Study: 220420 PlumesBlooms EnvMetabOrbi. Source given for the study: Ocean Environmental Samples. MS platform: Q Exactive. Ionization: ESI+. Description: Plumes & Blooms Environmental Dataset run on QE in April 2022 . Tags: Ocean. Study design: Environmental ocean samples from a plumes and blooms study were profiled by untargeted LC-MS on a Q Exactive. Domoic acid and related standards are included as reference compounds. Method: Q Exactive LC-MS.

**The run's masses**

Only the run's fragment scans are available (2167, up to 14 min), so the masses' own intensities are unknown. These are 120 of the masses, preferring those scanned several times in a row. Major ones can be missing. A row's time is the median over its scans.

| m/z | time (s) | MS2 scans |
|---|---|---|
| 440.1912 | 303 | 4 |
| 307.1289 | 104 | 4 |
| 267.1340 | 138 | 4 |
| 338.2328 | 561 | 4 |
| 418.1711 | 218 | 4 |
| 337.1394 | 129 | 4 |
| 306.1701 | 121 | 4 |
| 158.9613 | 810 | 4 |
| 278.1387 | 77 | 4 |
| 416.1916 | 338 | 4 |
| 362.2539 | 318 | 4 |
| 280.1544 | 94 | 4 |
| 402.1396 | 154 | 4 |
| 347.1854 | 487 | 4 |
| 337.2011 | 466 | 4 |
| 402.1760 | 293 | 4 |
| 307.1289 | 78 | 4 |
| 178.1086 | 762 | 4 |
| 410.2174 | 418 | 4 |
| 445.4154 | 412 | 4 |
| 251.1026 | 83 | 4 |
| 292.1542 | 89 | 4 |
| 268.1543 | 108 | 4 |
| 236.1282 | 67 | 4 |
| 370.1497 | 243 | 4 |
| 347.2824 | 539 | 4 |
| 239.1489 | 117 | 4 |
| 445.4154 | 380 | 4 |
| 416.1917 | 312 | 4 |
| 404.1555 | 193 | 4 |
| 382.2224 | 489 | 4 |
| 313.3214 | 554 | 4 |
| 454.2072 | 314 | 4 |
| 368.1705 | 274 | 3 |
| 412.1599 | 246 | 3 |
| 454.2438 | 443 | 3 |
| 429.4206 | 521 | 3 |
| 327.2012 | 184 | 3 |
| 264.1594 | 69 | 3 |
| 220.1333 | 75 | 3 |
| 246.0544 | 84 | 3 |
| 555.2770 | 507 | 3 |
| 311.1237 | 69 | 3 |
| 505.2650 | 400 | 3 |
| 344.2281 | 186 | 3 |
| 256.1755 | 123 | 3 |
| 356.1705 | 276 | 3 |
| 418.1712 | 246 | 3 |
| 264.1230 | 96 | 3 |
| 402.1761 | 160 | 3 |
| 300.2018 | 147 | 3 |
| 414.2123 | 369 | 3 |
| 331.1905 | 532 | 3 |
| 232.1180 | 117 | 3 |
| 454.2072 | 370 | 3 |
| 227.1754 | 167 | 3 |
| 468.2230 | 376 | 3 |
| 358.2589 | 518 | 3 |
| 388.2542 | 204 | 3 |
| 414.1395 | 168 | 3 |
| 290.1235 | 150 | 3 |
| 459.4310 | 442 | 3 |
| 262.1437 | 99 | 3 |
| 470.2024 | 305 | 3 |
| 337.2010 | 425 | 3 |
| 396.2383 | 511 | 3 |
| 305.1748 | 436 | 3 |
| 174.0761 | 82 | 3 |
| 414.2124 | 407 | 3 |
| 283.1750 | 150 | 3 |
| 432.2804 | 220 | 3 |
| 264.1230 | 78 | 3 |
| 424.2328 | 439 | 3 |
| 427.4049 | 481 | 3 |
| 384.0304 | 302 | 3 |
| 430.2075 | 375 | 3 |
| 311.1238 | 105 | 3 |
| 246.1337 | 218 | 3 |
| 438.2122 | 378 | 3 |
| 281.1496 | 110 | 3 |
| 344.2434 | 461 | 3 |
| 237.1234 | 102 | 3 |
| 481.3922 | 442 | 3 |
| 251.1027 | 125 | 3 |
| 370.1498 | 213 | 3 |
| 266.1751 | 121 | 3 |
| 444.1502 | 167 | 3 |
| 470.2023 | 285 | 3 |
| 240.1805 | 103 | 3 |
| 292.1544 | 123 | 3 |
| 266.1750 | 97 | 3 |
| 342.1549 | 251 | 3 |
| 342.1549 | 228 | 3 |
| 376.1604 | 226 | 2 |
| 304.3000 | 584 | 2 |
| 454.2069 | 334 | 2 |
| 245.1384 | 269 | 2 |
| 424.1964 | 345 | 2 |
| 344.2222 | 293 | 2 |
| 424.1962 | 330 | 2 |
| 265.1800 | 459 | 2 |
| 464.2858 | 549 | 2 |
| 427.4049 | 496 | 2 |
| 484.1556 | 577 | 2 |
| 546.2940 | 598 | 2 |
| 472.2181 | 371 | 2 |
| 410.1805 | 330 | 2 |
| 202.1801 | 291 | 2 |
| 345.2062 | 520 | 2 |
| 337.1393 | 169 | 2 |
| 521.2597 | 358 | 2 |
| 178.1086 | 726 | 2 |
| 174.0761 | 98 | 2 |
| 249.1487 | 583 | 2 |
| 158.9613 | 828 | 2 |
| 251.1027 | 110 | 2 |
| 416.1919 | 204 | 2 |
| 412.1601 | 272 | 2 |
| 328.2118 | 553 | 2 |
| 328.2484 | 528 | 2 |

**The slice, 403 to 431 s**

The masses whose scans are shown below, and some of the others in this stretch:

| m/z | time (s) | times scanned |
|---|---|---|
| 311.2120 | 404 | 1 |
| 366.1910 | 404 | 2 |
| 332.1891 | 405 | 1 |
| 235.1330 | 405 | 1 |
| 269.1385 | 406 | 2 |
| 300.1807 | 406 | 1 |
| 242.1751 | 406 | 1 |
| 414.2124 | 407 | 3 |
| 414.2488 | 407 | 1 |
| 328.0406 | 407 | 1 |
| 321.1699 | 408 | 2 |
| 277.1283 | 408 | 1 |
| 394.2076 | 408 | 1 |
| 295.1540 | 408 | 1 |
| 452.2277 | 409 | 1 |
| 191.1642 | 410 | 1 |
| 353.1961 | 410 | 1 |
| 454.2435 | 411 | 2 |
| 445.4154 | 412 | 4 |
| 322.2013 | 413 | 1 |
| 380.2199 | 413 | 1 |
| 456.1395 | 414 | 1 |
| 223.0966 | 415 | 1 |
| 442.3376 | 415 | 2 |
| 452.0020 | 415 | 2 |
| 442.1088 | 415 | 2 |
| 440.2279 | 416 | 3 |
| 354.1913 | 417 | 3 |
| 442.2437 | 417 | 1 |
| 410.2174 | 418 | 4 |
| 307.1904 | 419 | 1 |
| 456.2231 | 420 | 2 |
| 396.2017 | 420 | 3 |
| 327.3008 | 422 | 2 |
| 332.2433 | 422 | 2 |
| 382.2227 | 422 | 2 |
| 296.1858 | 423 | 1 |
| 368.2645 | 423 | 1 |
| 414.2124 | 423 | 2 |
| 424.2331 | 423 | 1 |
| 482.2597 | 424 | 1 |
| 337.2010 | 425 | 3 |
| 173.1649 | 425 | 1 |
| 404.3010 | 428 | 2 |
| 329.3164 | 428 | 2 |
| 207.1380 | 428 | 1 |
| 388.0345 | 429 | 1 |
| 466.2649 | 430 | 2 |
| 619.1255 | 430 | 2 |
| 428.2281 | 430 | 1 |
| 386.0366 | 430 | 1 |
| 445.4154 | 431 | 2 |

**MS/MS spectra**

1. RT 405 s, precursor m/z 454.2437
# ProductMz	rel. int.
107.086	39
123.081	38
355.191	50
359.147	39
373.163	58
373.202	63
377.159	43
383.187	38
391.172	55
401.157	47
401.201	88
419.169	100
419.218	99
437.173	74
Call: C23H36NO8+; most likely C23H32O8 as [M+NH4]+. No structure assigned. A better scan would help confirm this. Confidence 0.93.
Fragment ions:
- 383.187 C23H27O5+
- 377.159 C20H25O7+
- 373.202 C22H29O5+
- 355.191 C22H27O4+
- 123.081 C8H11O+
- 107.086 C8H11+

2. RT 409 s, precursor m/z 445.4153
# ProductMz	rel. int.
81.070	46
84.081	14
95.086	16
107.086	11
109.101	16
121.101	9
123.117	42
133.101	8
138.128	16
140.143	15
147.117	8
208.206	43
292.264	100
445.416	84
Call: C29H53N2O+; most likely C29H52N2O as [M+H]+. No structure assigned. Confidence 0.93.
Fragment ions:
- 445.416 C29H53N2O+ (precursor)
- 292.264 C19H34NO+
- 208.206 C14H26N+
- 147.117 C11H15+
- 140.143 C9H18N+
- 138.128 C9H16N+
- 133.101 C10H13+
- 123.117 C9H15+
- 121.101 C9H13+
- 109.101 C8H13+
- 107.086 C8H11+
- 95.086 C7H11+
- 84.081 C5H10N+
- 81.070 C6H9+

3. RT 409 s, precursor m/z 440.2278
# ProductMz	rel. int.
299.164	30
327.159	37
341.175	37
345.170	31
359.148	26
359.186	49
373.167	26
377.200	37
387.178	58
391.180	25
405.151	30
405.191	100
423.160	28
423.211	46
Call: C22H34NO8+; most likely C22H30O8 as [M+NH4]+. No structure assigned. Confidence 0.95.
Fragment ions:
- 405.191 C22H29O7+ loss of H2O + NH3
- 359.186 C21H27O5+
- 345.170 C20H25O5+
- 341.175 C21H25O4+
- 327.159 C20H23O4+
- 299.164 C19H23O3+

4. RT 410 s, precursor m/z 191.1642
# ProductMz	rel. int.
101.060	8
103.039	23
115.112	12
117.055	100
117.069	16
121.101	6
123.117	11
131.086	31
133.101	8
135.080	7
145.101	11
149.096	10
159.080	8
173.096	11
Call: Best ion formula, uncertain: C10H23O3+. A better scan would help confirm this. Much of the strong signal is not assigned to this ion.

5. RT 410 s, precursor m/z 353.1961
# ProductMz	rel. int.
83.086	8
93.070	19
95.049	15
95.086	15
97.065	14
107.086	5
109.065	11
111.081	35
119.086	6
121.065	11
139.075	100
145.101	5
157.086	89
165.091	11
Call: Composition C19H29O6+; not identified further. Confidence 1.00.
Fragment ions:
- 165.091 C10H13O2+
- 157.086 C8H13O3+
- 145.101 C11H13+
- 139.075 C8H11O2+
- 121.065 C8H9O+
- 119.086 C9H11+
- 111.081 C7H11O+
- 109.065 C7H9O+
- 107.086 C8H11+
- 97.065 C6H9O+
- 95.086 C7H11+
- 95.049 C6H7O+
- 93.070 C7H9+
- 83.086 C6H11+

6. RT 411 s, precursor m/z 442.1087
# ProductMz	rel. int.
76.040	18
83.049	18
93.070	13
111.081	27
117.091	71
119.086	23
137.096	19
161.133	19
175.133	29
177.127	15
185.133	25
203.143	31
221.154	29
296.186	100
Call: By mass alone: 161.133 C12H17+, 137.096 C9H13O+, 119.086 C9H11+, 117.091 C6H13O2+, 111.081 C7H11O+, 93.070 C7H9+, 83.049 C5H7O+, 76.040 C2H6NO2+. Formula: undetermined. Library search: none.

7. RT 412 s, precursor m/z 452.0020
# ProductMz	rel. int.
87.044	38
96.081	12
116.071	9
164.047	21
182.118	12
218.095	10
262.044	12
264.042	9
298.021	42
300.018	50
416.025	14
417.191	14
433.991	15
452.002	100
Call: Neutral losses: H2O to 433.991, HCl to 416.025. By mass alone: 116.071 C5H10NO2+, 96.081 C6H10N+, 87.044 C4H7O2+. Candidate ion formulas, none certain: C10H17ClN3O11P2+ 0.13. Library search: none.

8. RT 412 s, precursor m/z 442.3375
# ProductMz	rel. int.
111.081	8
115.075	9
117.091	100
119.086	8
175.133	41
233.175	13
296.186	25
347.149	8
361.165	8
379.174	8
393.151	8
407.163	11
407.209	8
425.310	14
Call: [M+NH4]+ of C21H44O8; a weak lead is PPG (7), CC(O)COC(C)COC(C)COC(C)COC(C)COC(C)COC(C)CO or something close to it. Confidence 0.52. Likely class: Organooxygen compounds. A better scan would help confirm this.
Candidates for C21H44O8 [M+NH4]+, with the chance of each:
- PPG (7), CC(O)COC(C)COC(C)COC(C)COC(C)COC(C)COC(C)CO (0.23)
- OCCCOCCCOCCCOCCCOCCCOCCCOCCCO (0.05)
- none of these (0.72)
Fragment ions:
- 425.310 C21H45O8+ loss of NH3
- 233.175 C12H25O4+
- 175.133 C9H19O3+
- 119.086 C9H11+
- 117.091 C6H13O2+
- 115.075 C6H11O2+
- 111.081 C7H11O+

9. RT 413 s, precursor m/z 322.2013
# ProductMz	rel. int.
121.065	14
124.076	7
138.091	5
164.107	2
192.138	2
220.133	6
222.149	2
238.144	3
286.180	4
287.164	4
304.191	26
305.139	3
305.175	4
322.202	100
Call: Composition C18H28NO4+; not identified further. Confidence 1.00.
Fragment ions:
- 322.202 C18H28NO4+ (precursor)
- 305.175 C18H25O4+ loss of NH3
- 304.191 C18H26NO3+ loss of H2O
- 287.164 C18H23O3+ loss of H2O + NH3
- 286.180 C18H24NO2+ loss of 2 H2O
- 238.144 C13H20NO3+ loss of C5H8O
- 222.149 C13H20NO2+
- 220.133 C13H18NO2+
- 192.138 C12H18NO+
- 164.107 C10H14NO+
- 138.091 C8H12NO+
- 124.076 C7H10NO+
- 121.065 C8H9O+

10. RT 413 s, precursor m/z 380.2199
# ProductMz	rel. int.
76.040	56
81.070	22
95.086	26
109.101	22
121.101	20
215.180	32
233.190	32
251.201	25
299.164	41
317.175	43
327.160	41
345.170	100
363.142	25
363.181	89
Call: By mass alone: 121.101 C9H13+, 109.101 C8H13+, 95.086 C7H11+, 81.070 C6H9+, 76.040 C2H6NO2+. Candidate ion formulas, none certain: C17H35NO6P+ 0.09. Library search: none.

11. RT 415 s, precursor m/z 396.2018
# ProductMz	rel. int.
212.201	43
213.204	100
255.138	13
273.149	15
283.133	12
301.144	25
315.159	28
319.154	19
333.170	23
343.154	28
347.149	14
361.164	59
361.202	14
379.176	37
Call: Composition C20H30NO7+; not identified further. Confidence 0.99.
Fragment ions:
- 379.176 C20H27O7+ loss of NH3
- 361.164 C20H25O6+ loss of H2O + NH3
- 347.149 C19H23O6+
- 343.154 C20H23O5+ loss of 2 H2O + NH3
- 333.170 C19H25O5+ loss of CH5NO2
- 319.154 C18H23O5+ loss of C2H7NO2
- 315.159 C19H23O4+
- 301.144 C18H21O4+
- 283.133 C18H19O3+
- 273.149 C17H21O3+
- 255.138 C17H19O2+
- 212.201 C13H26NO+

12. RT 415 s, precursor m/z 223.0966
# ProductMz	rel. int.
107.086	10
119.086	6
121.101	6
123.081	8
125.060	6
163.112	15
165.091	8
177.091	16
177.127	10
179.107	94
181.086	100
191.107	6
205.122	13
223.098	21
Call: Composition C12H15O4+; not identified further. Confidence 1.00.
Fragment ions:
- 223.098 C12H15O4+ (precursor)
- 181.086 C10H13O3+ loss of C2H2O
- 179.107 C11H15O2+ loss of CO2
- 177.091 C11H13O2+ loss of CH2O2
- 165.091 C10H13O2+ loss of C2H2O2
- 125.060 C7H9O2+ loss of C5H6O2
- 123.081 C8H11O+
- 121.101 C9H13+
- 119.086 C9H11+
- 107.086 C8H11+

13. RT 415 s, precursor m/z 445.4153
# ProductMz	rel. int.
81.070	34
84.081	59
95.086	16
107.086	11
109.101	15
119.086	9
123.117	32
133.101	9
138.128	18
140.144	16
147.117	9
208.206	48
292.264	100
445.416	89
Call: C29H53N2O+; most likely C29H52N2O as [M+H]+. No structure assigned. Confidence 0.74.
Candidates for C29H52N2O [M+H]+, with the chance of each:
- CC(C)=CCNCCCCN(CC=C(C)C)CC1C(C)=CCC2C(C)(C)C(O)CCC12C (0.15)
- none of these (0.85)
Fragment ions:
- 445.416 C29H53N2O+ (precursor)
- 292.264 C19H34NO+
- 208.206 C14H26N+
- 147.117 C11H15+
- 140.144 C9H18N+
- 138.128 C9H16N+
- 133.101 C10H13+
- 123.117 C9H15+
- 119.086 C9H11+
- 109.101 C8H13+
- 107.086 C8H11+
- 95.086 C7H11+
- 84.081 C5H10N+
- 81.070 C6H9+

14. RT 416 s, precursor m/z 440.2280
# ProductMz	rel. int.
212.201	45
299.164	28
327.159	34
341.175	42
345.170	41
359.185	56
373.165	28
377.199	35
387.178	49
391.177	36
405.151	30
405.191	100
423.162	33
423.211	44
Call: Composition C22H34NO8+; not identified further. Confidence 1.00.
Fragment ions:
- 405.191 C22H29O7+ loss of H2O + NH3
- 373.165 C21H25O6+
- 359.185 C21H27O5+
- 345.170 C20H25O5+
- 341.175 C21H25O4+
- 327.159 C20H23O4+
- 299.164 C19H23O3+
- 212.201 C13H26NO+

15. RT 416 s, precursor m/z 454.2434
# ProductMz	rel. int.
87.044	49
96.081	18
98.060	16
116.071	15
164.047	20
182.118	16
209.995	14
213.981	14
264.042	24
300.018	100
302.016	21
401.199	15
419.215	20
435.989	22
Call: Best ion formula, uncertain: C23H36NO8+.

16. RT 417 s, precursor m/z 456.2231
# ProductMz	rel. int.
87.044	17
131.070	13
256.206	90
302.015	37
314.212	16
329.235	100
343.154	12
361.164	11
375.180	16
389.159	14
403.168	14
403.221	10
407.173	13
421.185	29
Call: Composition C22H34NO9+; not identified further. Confidence 0.92.
Fragment ions:
- 403.221 C19H33NO8+•
- 389.159 C21H25O7+
- 375.180 C21H27O6+
- 361.164 C20H25O6+
- 343.154 C20H23O5+
- 314.212 C20H28NO2+
- 256.206 C18H26N+
- 131.070 C6H11O3+
- 87.044 C4H7O2+

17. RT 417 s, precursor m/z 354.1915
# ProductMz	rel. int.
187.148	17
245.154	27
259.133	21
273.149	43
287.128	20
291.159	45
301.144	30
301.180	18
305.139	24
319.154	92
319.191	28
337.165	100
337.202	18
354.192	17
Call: Composition C18H28NO6+; not identified further. Confidence 1.00.
Fragment ions:
- 354.192 C18H28NO6+ (precursor)
- 337.165 C18H25O6+ loss of NH3
- 319.154 C18H23O5+ loss of H2O + NH3
- 305.139 C17H21O5+
- 301.144 C18H21O4+ loss of 2 H2O + NH3
- 291.159 C17H23O4+ loss of CH5NO2
- 287.128 C17H19O4+
- 273.149 C17H21O3+
- 259.133 C16H19O3+
- 245.154 C16H21O2+
- 187.148 C14H19+

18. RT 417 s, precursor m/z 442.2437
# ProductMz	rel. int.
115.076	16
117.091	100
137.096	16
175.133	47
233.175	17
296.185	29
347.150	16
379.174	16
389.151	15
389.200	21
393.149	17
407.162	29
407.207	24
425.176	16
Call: Composition C22H36NO8+; not identified further. Confidence 0.98.
Fragment ions:
- 407.207 C22H31O7+ loss of H2O + NH3
- 296.185 C16H26NO4+
- 233.175 C12H25O4+
- 175.133 C9H19O3+
- 137.096 C9H13O+
- 117.091 C6H13O2+
- 115.076 C6H11O2+

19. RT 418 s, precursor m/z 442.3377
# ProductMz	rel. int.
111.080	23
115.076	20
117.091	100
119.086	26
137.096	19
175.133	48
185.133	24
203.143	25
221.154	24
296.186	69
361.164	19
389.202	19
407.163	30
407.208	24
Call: [M+NH4]+ of C21H44O8; a weak lead is PPG (7), CC(O)COC(C)COC(C)COC(C)COC(C)COC(C)COC(C)CO or something close to it. Confidence 0.53.
Candidates for C21H44O8 [M+NH4]+, with the chance of each:
- PPG (7), CC(O)COC(C)COC(C)COC(C)COC(C)COC(C)COC(C)CO (0.24)
- OCCCOCCCOCCCOCCCOCCCOCCCOCCCO (0.05)
- none of these (0.71)
Fragment ions:
- 221.154 C14H21O2+
- 203.143 C14H19O+
- 185.133 C14H17+
- 175.133 C9H19O3+
- 137.096 C9H13O+
- 119.086 C9H11+
- 117.091 C6H13O2+
- 115.076 C6H11O2+
- 111.080 C7H11O+

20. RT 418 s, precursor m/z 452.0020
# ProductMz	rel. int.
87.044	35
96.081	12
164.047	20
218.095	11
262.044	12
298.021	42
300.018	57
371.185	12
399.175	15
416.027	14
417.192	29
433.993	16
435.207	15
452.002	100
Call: Neutral losses: H2O to 433.993, HCl to 416.027. By mass alone: 96.081 C6H10N+, 87.044 C4H7O2+. Formula: undetermined. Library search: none.

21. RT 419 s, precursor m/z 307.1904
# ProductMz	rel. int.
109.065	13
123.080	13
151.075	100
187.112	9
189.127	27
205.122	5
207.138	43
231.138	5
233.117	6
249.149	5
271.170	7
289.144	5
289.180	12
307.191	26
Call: Composition C18H27O4+; not identified further. Confidence 1.00.
Fragment ions:
- 307.191 C18H27O4+ (precursor)
- 289.180 C18H25O3+ loss of H2O
- 271.170 C18H23O2+ loss of 2 H2O
- 249.149 C15H21O3+ loss of C3H6O
- 233.117 C14H17O3+ loss of C4H10O
- 231.138 C15H19O2+ loss of C3H8O2
- 207.138 C13H19O2+
- 205.122 C13H17O2+
- 189.127 C13H17O+
- 187.112 C13H15O+
- 151.075 C9H11O2+
- 123.080 C8H11O+
- 109.065 C7H9O+

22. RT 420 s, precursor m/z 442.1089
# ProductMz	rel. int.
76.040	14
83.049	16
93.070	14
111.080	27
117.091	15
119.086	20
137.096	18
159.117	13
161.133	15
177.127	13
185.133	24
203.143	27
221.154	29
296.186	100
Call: By mass alone: 161.133 C12H17+, 159.117 C12H15+, 137.096 C9H13O+, 119.086 C9H11+, 117.091 C6H13O2+, 111.080 C7H11O+, 93.070 C7H9+, 83.049 C5H7O+, 76.040 C2H6NO2+. Formula: undetermined. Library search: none.

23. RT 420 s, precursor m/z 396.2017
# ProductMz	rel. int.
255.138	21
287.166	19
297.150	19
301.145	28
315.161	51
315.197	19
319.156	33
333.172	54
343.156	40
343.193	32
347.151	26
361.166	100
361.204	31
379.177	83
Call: C20H30NO7+; most likely C20H26O7 as [M+NH4]+. No structure assigned.

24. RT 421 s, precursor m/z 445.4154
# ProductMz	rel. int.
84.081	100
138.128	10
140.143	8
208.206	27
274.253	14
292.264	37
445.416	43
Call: C29H53N2O+; most likely C29H52N2O as [M+H]+. No structure assigned. Confidence 0.76.
Candidates for C29H52N2O [M+H]+, with the chance of each:
- CC(C)=CCNCCCCN(CC=C(C)C)CC1C(C)=CCC2C(C)(C)C(O)CCC12C (0.16)
- none of these (0.84)
Fragment ions:
- 445.416 C29H53N2O+ (precursor)
- 292.264 C19H34NO+
- 274.253 C19H32N+
- 208.206 C14H26N+
- 140.143 C9H18N+
- 138.128 C9H16N+
- 84.081 C5H10N+

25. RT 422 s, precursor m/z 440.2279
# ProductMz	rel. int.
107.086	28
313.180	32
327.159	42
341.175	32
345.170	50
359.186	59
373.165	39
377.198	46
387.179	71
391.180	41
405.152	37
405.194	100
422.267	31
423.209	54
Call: Composition C22H34NO8+; not identified further. Confidence 1.00.
Fragment ions:
- 373.165 C21H25O6+
- 359.186 C21H27O5+
- 345.170 C20H25O5+
- 341.175 C21H25O4+
- 327.159 C20H23O4+
- 313.180 C20H25O3+
- 107.086 C8H11+

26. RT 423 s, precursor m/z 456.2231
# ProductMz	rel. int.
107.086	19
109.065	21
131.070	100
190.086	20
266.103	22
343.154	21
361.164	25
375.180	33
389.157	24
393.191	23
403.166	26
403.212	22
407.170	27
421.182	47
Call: Best ion formula, uncertain: C22H34NO9+. Confidence 0.83.
Fragment ions:
- 407.170 C21H27O8+
- 393.191 C21H29O7+ loss of CH5NO2
- 375.180 C21H27O6+
- 361.164 C20H25O6+
- 343.154 C20H23O5+
- 266.103 C13H16NO5+
- 190.086 C11H12NO2+
- 131.070 C6H11O3+
- 109.065 C7H9O+
- 107.086 C8H11+

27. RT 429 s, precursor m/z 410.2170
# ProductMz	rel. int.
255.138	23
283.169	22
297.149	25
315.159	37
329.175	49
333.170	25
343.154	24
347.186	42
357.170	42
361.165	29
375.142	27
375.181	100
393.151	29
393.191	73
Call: C21H32NO7+; most likely C21H28O7 as [M+NH4]+. No structure assigned. Confidence 0.97.
Fragment ions:
- 393.191 C21H29O7+ loss of NH3
- 375.181 C21H27O6+ loss of H2O + NH3
- 361.165 C20H25O6+
- 357.170 C21H25O5+ loss of 2 H2O + NH3
- 347.186 C20H27O5+ loss of CH5NO2
- 343.154 C20H23O5+
- 333.170 C19H25O5+ loss of C2H7NO2
- 329.175 C20H25O4+
- 315.159 C19H23O4+
- 297.149 C19H21O3+
- 283.169 C19H23O2+

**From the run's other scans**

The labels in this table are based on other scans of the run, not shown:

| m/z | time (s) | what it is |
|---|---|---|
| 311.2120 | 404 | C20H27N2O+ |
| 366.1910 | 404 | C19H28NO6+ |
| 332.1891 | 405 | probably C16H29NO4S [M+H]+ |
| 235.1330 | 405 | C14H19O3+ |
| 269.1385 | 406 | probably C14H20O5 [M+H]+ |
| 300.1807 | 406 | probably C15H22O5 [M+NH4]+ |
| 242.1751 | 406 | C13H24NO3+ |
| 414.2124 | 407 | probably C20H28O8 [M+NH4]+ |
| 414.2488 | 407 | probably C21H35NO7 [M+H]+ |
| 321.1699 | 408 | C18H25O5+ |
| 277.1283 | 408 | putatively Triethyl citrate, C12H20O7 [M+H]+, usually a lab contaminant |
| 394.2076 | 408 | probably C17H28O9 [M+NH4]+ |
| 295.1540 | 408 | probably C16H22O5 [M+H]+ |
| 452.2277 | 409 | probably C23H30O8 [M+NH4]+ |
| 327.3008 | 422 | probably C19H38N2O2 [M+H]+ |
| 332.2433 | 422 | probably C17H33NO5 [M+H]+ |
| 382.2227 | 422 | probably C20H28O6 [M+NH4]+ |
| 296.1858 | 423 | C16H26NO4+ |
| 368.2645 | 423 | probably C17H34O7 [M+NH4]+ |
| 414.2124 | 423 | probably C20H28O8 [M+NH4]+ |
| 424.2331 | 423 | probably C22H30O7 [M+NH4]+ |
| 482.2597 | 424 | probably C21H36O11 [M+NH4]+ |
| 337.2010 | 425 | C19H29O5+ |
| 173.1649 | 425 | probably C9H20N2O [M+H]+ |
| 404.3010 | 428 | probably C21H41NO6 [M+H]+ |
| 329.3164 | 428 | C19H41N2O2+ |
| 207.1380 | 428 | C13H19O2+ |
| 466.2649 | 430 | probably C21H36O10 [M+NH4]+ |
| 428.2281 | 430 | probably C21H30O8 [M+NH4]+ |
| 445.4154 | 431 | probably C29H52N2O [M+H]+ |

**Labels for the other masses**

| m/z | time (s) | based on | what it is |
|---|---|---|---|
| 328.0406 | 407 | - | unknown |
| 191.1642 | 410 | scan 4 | tentatively C10H23O3+ (the spectrum may be mixed) |
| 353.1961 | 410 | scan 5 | C19H29O6+ |
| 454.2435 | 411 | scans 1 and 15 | probably C23H32O8 [M+NH4]+ |
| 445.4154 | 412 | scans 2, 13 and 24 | probably C29H52N2O [M+H]+ |
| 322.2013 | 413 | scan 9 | C18H28NO4+ |
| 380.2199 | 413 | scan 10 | unknown |
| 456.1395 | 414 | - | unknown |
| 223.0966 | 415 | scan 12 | C12H15O4+ |
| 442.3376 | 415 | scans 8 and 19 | tentatively PPG (7) or an isomer, C21H44O8 [M+NH4]+, usually a lab contaminant |
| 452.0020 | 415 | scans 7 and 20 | unknown |
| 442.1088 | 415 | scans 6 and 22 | unknown |
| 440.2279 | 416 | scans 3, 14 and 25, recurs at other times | probably C22H30O8 [M+NH4]+ (perhaps background, or a peak's tail) |
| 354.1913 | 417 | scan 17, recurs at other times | C18H28NO6+ (perhaps background, or a peak's tail) |
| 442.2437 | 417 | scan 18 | C22H36NO8+ |
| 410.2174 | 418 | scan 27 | probably C21H28O7 [M+NH4]+ |
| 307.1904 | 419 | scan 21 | C18H27O4+ |
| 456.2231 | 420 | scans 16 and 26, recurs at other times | C22H34NO9+ (perhaps background, or a peak's tail) |
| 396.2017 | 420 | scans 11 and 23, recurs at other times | probably C20H26O7 [M+NH4]+ (perhaps background, or a peak's tail) |
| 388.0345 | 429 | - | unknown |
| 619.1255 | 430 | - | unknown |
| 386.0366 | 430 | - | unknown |